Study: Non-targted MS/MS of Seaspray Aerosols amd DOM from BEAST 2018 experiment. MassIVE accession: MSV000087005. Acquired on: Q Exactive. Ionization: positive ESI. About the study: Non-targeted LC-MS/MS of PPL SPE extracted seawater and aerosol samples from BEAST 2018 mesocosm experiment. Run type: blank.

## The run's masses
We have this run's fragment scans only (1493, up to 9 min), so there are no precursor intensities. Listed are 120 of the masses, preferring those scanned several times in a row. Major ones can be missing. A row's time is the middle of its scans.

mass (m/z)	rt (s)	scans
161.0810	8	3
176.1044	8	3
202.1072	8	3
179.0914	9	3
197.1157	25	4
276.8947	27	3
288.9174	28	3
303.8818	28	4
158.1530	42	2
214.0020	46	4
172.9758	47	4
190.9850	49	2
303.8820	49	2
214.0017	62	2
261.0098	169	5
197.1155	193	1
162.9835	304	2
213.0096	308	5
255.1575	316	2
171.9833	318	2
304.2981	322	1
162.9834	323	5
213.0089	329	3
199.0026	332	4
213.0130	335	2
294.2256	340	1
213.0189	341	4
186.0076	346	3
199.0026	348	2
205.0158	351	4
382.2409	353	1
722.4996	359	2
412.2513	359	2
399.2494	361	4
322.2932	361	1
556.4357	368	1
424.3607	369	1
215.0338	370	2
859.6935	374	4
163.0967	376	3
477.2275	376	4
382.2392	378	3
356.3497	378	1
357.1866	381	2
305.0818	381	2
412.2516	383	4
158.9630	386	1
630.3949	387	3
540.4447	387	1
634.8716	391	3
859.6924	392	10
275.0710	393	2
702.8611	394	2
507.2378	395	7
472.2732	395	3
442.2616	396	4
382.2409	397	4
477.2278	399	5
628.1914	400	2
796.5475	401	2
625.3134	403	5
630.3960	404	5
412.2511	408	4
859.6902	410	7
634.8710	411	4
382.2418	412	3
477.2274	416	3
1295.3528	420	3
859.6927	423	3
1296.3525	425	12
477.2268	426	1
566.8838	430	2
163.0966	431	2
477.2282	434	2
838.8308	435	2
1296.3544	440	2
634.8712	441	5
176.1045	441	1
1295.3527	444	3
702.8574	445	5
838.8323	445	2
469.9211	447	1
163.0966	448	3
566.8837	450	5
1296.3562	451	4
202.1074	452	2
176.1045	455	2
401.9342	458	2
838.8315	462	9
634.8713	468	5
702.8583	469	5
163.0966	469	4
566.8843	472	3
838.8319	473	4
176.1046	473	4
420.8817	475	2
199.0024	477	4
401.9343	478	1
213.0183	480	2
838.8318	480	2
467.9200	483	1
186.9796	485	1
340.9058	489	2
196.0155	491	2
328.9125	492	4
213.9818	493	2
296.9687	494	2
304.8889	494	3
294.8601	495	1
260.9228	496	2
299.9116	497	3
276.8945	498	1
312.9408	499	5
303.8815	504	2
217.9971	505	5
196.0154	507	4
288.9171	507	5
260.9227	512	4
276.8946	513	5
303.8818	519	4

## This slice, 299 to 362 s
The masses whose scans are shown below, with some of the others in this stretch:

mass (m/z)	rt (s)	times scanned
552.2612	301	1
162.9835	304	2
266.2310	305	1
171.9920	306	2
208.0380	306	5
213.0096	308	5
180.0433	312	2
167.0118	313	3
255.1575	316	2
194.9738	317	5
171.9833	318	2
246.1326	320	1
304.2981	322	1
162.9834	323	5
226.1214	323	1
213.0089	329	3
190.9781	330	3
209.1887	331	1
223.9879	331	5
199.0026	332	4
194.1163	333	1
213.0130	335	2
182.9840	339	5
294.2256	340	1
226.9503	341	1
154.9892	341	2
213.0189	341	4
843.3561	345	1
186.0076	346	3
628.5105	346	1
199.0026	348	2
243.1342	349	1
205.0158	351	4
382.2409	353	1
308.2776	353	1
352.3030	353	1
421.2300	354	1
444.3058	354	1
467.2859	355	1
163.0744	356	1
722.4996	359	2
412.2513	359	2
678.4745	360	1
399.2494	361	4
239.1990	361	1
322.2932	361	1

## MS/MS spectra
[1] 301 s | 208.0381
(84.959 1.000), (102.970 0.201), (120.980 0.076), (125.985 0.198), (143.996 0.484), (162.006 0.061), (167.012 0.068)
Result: Reads as calcium adduct ion (CaC7H10N3O2+). Confidence 0.80.

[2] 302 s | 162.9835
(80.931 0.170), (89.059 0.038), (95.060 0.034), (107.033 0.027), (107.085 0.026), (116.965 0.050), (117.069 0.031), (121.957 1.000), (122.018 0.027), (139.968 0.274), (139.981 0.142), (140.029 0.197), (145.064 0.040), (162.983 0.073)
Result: Reads as inorganic or metal-containing ion. Confidence 0.80.

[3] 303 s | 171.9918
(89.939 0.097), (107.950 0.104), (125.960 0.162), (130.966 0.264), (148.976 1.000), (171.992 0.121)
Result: Reads as inorganic or metal-containing ion. Confidence 0.80.

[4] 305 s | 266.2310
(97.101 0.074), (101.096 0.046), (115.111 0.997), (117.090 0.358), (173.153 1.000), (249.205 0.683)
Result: [M+NH4]+ of C13H28O4, probably Tri(propylene glycol) butyl ether, CCCCOCC(C)OCC(C)OCC(C)O. Confidence 0.71. Class: Organooxygen compounds.
Chance of each structure for C13H28O4 [M+NH4]+: 0.71 Tri(propylene glycol) butyl ether, CCCCOCC(C)OCC(C)OCC(C)O; 0.08 3-[3-(3-butoxypropoxy)propoxy]propan-1-ol, CCCCOCCCOCCCOCCCO; 0.21 not listed
Fragment ions: 97.101 C7H13+; 101.096 C6H13O+; 115.111 C7H15O+ (*C(C)COCCCC); 117.090 C6H13O2+ (*CC(C)OCC(C)O); 173.153 C10H21O2+ (*C(C)COC(C)COCCCC); 249.205 C13H29O4+ (loss of NH3)

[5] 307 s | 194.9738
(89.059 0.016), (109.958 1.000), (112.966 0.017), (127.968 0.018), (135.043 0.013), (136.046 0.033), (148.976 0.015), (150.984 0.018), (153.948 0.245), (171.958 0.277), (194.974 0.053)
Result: Reads as inorganic or metal-containing ion. Confidence 0.80.

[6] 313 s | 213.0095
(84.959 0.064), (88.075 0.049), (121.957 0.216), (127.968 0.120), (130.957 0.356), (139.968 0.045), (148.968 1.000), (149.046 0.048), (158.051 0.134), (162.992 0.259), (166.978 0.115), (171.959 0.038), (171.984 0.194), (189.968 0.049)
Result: Reads as inorganic or metal-containing ion. Confidence 0.80.

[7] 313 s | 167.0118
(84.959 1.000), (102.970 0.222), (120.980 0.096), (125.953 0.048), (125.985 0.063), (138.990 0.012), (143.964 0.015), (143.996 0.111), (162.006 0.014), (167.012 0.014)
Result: Reads as inorganic or metal-containing ion. Confidence 0.80.

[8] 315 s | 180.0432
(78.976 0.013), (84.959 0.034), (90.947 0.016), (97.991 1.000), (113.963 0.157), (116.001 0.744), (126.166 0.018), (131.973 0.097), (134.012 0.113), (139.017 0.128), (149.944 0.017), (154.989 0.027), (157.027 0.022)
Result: Reads as calcium adduct ion (CaC6H10N3O+). Confidence 0.79.

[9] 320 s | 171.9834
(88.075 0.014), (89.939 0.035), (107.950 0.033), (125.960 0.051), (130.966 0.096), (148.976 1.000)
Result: Reads as inorganic or metal-containing ion. Confidence 0.80.

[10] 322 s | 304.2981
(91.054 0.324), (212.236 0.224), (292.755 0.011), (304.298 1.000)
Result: Composition C21H38N+; not identified further. Confidence 1.00. Class: Benzene and substituted derivatives.
Fragment ions: 91.054 C7H7+; 212.236 C14H30N+ (loss of C7H8); 304.298 C21H38N+ precursor

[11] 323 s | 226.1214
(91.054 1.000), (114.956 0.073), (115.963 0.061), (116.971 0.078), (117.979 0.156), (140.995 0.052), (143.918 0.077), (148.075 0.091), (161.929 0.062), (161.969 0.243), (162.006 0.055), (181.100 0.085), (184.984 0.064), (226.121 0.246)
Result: Composition C15H16NO+; not identified further. Confidence 0.93. Class: Benzene and substituted derivatives.
Fragment ions: 91.054 C7H7+; 148.075 C9H10NO+ (loss of C6H6); 181.100 C14H13+ (loss of CH3NO); 226.121 C15H16NO+ precursor

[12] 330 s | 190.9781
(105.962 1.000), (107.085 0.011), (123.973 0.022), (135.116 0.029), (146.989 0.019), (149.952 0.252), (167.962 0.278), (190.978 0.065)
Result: Reads as inorganic or metal-containing ion. Confidence 0.80.

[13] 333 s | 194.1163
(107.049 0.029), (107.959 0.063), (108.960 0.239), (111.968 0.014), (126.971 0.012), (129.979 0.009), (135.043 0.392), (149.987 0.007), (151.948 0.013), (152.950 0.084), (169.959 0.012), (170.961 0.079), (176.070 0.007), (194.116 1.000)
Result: Composition C11H16NO2+; not identified further.

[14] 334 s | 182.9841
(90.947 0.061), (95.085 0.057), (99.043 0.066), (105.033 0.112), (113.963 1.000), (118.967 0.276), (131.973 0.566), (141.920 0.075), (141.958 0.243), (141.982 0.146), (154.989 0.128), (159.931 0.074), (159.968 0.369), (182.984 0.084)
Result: Reads as inorganic or metal-containing ion. This scan alone may not settle the call. Confidence 0.78.

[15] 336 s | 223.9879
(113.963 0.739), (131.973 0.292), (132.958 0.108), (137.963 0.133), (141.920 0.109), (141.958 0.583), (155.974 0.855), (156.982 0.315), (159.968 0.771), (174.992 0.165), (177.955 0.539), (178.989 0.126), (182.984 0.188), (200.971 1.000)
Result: Reads as inorganic or metal-containing ion. Confidence 0.80.

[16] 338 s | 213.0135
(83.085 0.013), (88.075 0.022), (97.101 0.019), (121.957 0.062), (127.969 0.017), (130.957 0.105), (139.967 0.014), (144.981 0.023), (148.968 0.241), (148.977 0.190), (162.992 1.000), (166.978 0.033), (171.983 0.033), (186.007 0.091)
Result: Reads as inorganic or metal-containing ion. This scan alone may not settle the call. Confidence 0.66.

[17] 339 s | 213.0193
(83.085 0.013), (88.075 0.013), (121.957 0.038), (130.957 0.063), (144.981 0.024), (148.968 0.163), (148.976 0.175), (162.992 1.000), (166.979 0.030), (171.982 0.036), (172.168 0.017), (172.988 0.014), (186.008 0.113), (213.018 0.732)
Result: Reads as inorganic or metal-containing ion. Confidence 0.80.

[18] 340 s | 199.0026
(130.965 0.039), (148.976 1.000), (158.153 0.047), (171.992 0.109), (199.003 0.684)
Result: Reads as inorganic or metal-containing ion. Confidence 0.80.

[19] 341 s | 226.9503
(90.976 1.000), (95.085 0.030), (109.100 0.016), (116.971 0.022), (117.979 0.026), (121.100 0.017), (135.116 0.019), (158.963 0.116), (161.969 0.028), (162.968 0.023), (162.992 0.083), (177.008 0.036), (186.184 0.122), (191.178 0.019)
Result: Reads as salt cluster ion. Confidence 0.80.

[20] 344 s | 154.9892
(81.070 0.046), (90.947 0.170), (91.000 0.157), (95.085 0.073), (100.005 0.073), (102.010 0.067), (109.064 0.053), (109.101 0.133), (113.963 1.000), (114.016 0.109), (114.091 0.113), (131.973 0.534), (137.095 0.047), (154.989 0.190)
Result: Reads as iron adduct ion (FeC4H7N2O+). Confidence 0.92.

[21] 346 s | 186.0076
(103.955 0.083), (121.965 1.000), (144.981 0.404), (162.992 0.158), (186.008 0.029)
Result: Reads as inorganic or metal-containing ion. Confidence 0.80.

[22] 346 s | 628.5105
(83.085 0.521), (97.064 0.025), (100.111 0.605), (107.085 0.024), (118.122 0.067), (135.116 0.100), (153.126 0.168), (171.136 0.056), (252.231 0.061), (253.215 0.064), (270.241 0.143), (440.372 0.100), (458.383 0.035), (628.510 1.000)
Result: Ion C36H70NO7+, likely [M+H]+ of C36H69NO7; structure open. Confidence 0.93.
Chance of each structure for C36H69NO7 [M+H]+: 0.16 CCCCCCCC(O)CC(=O)OC(CCCCCCC)CC(=O)OC(CCCCCCC)CC(=O)NC(CO)CC(C)C (in silico); 0.84 not listed
Fragment ions: 83.085 C6H11+; 97.064 C6H9O+; 100.111 C6H14N+; 107.085 C8H11+; 118.122 C6H16NO+; 135.116 C10H15+; 153.126 C10H17O+; 171.136 C10H19O2+; 252.231 C16H30NO+; 253.215 C16H29O2+; 270.241 C16H32NO2+; 440.372 C26H50NO4+; 458.383 C26H52NO5+; 628.510 C36H70NO7+ precursor

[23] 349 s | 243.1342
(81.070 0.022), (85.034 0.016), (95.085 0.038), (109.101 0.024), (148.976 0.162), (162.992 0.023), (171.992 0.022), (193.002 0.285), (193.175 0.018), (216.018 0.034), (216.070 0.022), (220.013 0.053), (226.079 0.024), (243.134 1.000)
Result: Composition C14H20NaO2+; not identified further. This ion alone may not settle the call.

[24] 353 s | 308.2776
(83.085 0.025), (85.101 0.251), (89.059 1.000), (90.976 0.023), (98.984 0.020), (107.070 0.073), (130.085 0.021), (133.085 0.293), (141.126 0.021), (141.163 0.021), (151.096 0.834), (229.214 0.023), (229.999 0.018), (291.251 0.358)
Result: Tentatively 2-[2-(2-decoxyethoxy)ethoxy]ethanol, CCCCCCCCCCOCCOCCOCCO or a related isomer (C16H34O4, [M+NH4]+). Confidence 0.56. Class: Organooxygen compounds.
Fragment ions: 85.101 C6H13+; 107.070 C4H11O3+; 151.096 C6H15O4+; 291.251 C16H35O4+ (loss of NH3)

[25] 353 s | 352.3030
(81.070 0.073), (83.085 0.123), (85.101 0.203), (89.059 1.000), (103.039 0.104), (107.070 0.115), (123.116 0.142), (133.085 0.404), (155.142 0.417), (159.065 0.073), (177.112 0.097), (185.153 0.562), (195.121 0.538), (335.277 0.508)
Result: Ion C18H42NO5+, likely [M+NH4]+ of C18H38O5; structure open. Confidence 0.94. Class: Organooxygen compounds.
Chance of each structure for C18H38O5 [M+NH4]+: 0.37 2-[2-[2-(2-decoxyethoxy)ethoxy]ethoxy]ethanol, CCCCCCCCCCOCCOCCOCCOCCO; 0.05 2-[2-[2-[2-(8-methylnonoxy)ethoxy]ethoxy]ethoxy]ethanol, CC(C)CCCCCCCOCCOCCOCCOCCO; 0.58 not listed
Fragment ions: 81.070 C6H9+; 83.085 C6H11+; 85.101 C6H13+; 103.039 C4H7O3+; 107.070 C4H11O3+; 123.116 C9H15+; 155.142 C10H19O+; 185.153 C11H21O2+; 195.121 C8H19O5+; 335.277 C18H39O5+ (loss of NH3)

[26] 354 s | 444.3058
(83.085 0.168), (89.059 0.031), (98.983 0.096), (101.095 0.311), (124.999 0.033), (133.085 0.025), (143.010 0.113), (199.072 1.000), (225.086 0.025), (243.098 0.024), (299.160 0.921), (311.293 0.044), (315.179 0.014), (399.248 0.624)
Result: Ion C20H47NO7P+, likely [M+NH4]+ of C20H43O7P; structure open. Confidence 0.85.
Chance of each structure for C20H43O7P [M+NH4]+: 0.10 CCCCCCOCCOP(=O)(OCCOCCCC)OCCOCCCC (in silico); 0.90 not listed
Fragment ions: 83.085 C6H11+; 98.983 H4O4P+; 101.095 C6H13O+; 143.010 C2H8O5P+; 199.072 C6H16O5P+; 299.160 C12H28O6P+; 399.248 C18H40O7P+ (loss of C2H7N)

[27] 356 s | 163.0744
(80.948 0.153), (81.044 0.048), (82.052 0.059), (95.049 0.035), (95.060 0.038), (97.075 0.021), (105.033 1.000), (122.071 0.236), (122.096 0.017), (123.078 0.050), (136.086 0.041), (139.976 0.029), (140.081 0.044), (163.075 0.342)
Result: Composition C10H11O2+; not identified further. Confidence 0.94.
Fragment ions: 105.033 C7H5O+ (loss of C3H6O); 163.075 C10H11O2+ precursor

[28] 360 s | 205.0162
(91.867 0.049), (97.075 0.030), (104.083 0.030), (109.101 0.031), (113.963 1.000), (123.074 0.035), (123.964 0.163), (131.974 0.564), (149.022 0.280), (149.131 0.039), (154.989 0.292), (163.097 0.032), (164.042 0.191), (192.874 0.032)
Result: Reads as iron adduct ion (FeC7H9N4+). Confidence 0.77.

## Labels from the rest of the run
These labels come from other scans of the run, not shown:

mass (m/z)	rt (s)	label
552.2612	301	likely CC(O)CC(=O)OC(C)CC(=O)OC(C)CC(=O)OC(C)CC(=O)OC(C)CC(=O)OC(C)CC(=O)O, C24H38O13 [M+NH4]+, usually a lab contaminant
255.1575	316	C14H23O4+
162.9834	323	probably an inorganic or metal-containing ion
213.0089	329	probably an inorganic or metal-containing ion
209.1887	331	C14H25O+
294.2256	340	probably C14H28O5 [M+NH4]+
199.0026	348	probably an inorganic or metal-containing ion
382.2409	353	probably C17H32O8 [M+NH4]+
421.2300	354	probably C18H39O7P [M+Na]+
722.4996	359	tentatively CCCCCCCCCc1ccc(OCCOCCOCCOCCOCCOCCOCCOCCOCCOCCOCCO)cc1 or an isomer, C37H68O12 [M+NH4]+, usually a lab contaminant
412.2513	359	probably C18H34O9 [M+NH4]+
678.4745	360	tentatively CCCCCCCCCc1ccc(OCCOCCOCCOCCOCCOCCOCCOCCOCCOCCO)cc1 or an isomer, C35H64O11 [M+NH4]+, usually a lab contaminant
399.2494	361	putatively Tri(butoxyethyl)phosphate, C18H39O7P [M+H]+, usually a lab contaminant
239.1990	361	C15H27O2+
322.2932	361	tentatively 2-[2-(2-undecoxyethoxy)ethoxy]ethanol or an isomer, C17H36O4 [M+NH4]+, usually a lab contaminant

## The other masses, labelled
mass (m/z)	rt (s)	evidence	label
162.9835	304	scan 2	probably an inorganic or metal-containing ion
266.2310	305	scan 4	likely Tri(propylene glycol) butyl ether, C13H28O4 [M+NH4]+, usually a lab contaminant
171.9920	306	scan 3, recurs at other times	probably an inorganic or metal-containing ion (perhaps background, or a peak's tail)
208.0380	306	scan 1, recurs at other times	probably a calcium adduct ion (perhaps background, or a peak's tail)
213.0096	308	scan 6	probably an inorganic or metal-containing ion
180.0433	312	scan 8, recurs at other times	probably a calcium adduct ion (perhaps background, or a peak's tail)
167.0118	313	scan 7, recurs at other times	probably an inorganic or metal-containing ion (perhaps background, or a peak's tail)
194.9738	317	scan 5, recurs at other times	probably an inorganic or metal-containing ion (perhaps background, or a peak's tail)
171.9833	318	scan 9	probably an inorganic or metal-containing ion
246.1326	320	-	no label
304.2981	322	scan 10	C21H38N+
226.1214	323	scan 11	C15H16NO+
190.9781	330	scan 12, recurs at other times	probably an inorganic or metal-containing ion (perhaps background, or a peak's tail)
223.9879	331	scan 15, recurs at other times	probably an inorganic or metal-containing ion (perhaps background, or a peak's tail)
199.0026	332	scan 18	probably an inorganic or metal-containing ion
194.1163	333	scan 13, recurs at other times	probably C11H16NO2+ (perhaps background, or a peak's tail)
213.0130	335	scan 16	probably an inorganic or metal-containing ion
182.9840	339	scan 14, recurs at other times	probably an inorganic or metal-containing ion (perhaps background, or a peak's tail)
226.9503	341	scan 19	probably a salt cluster ion
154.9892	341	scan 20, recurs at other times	probably an iron adduct ion (perhaps background, or a peak's tail)
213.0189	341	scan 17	probably an inorganic or metal-containing ion
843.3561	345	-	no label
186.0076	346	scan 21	probably an inorganic or metal-containing ion
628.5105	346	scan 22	probably C36H69NO7 [M+H]+
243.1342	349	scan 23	probably C14H20NaO2+
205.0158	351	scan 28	probably an iron adduct ion
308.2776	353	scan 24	tentatively 2-[2-(2-decoxyethoxy)ethoxy]ethanol or an isomer, C16H34O4 [M+NH4]+, usually a lab contaminant
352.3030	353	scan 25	probably C18H38O5 [M+NH4]+
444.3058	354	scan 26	probably C20H43O7P [M+NH4]+
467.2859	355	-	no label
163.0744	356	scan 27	C10H11O2+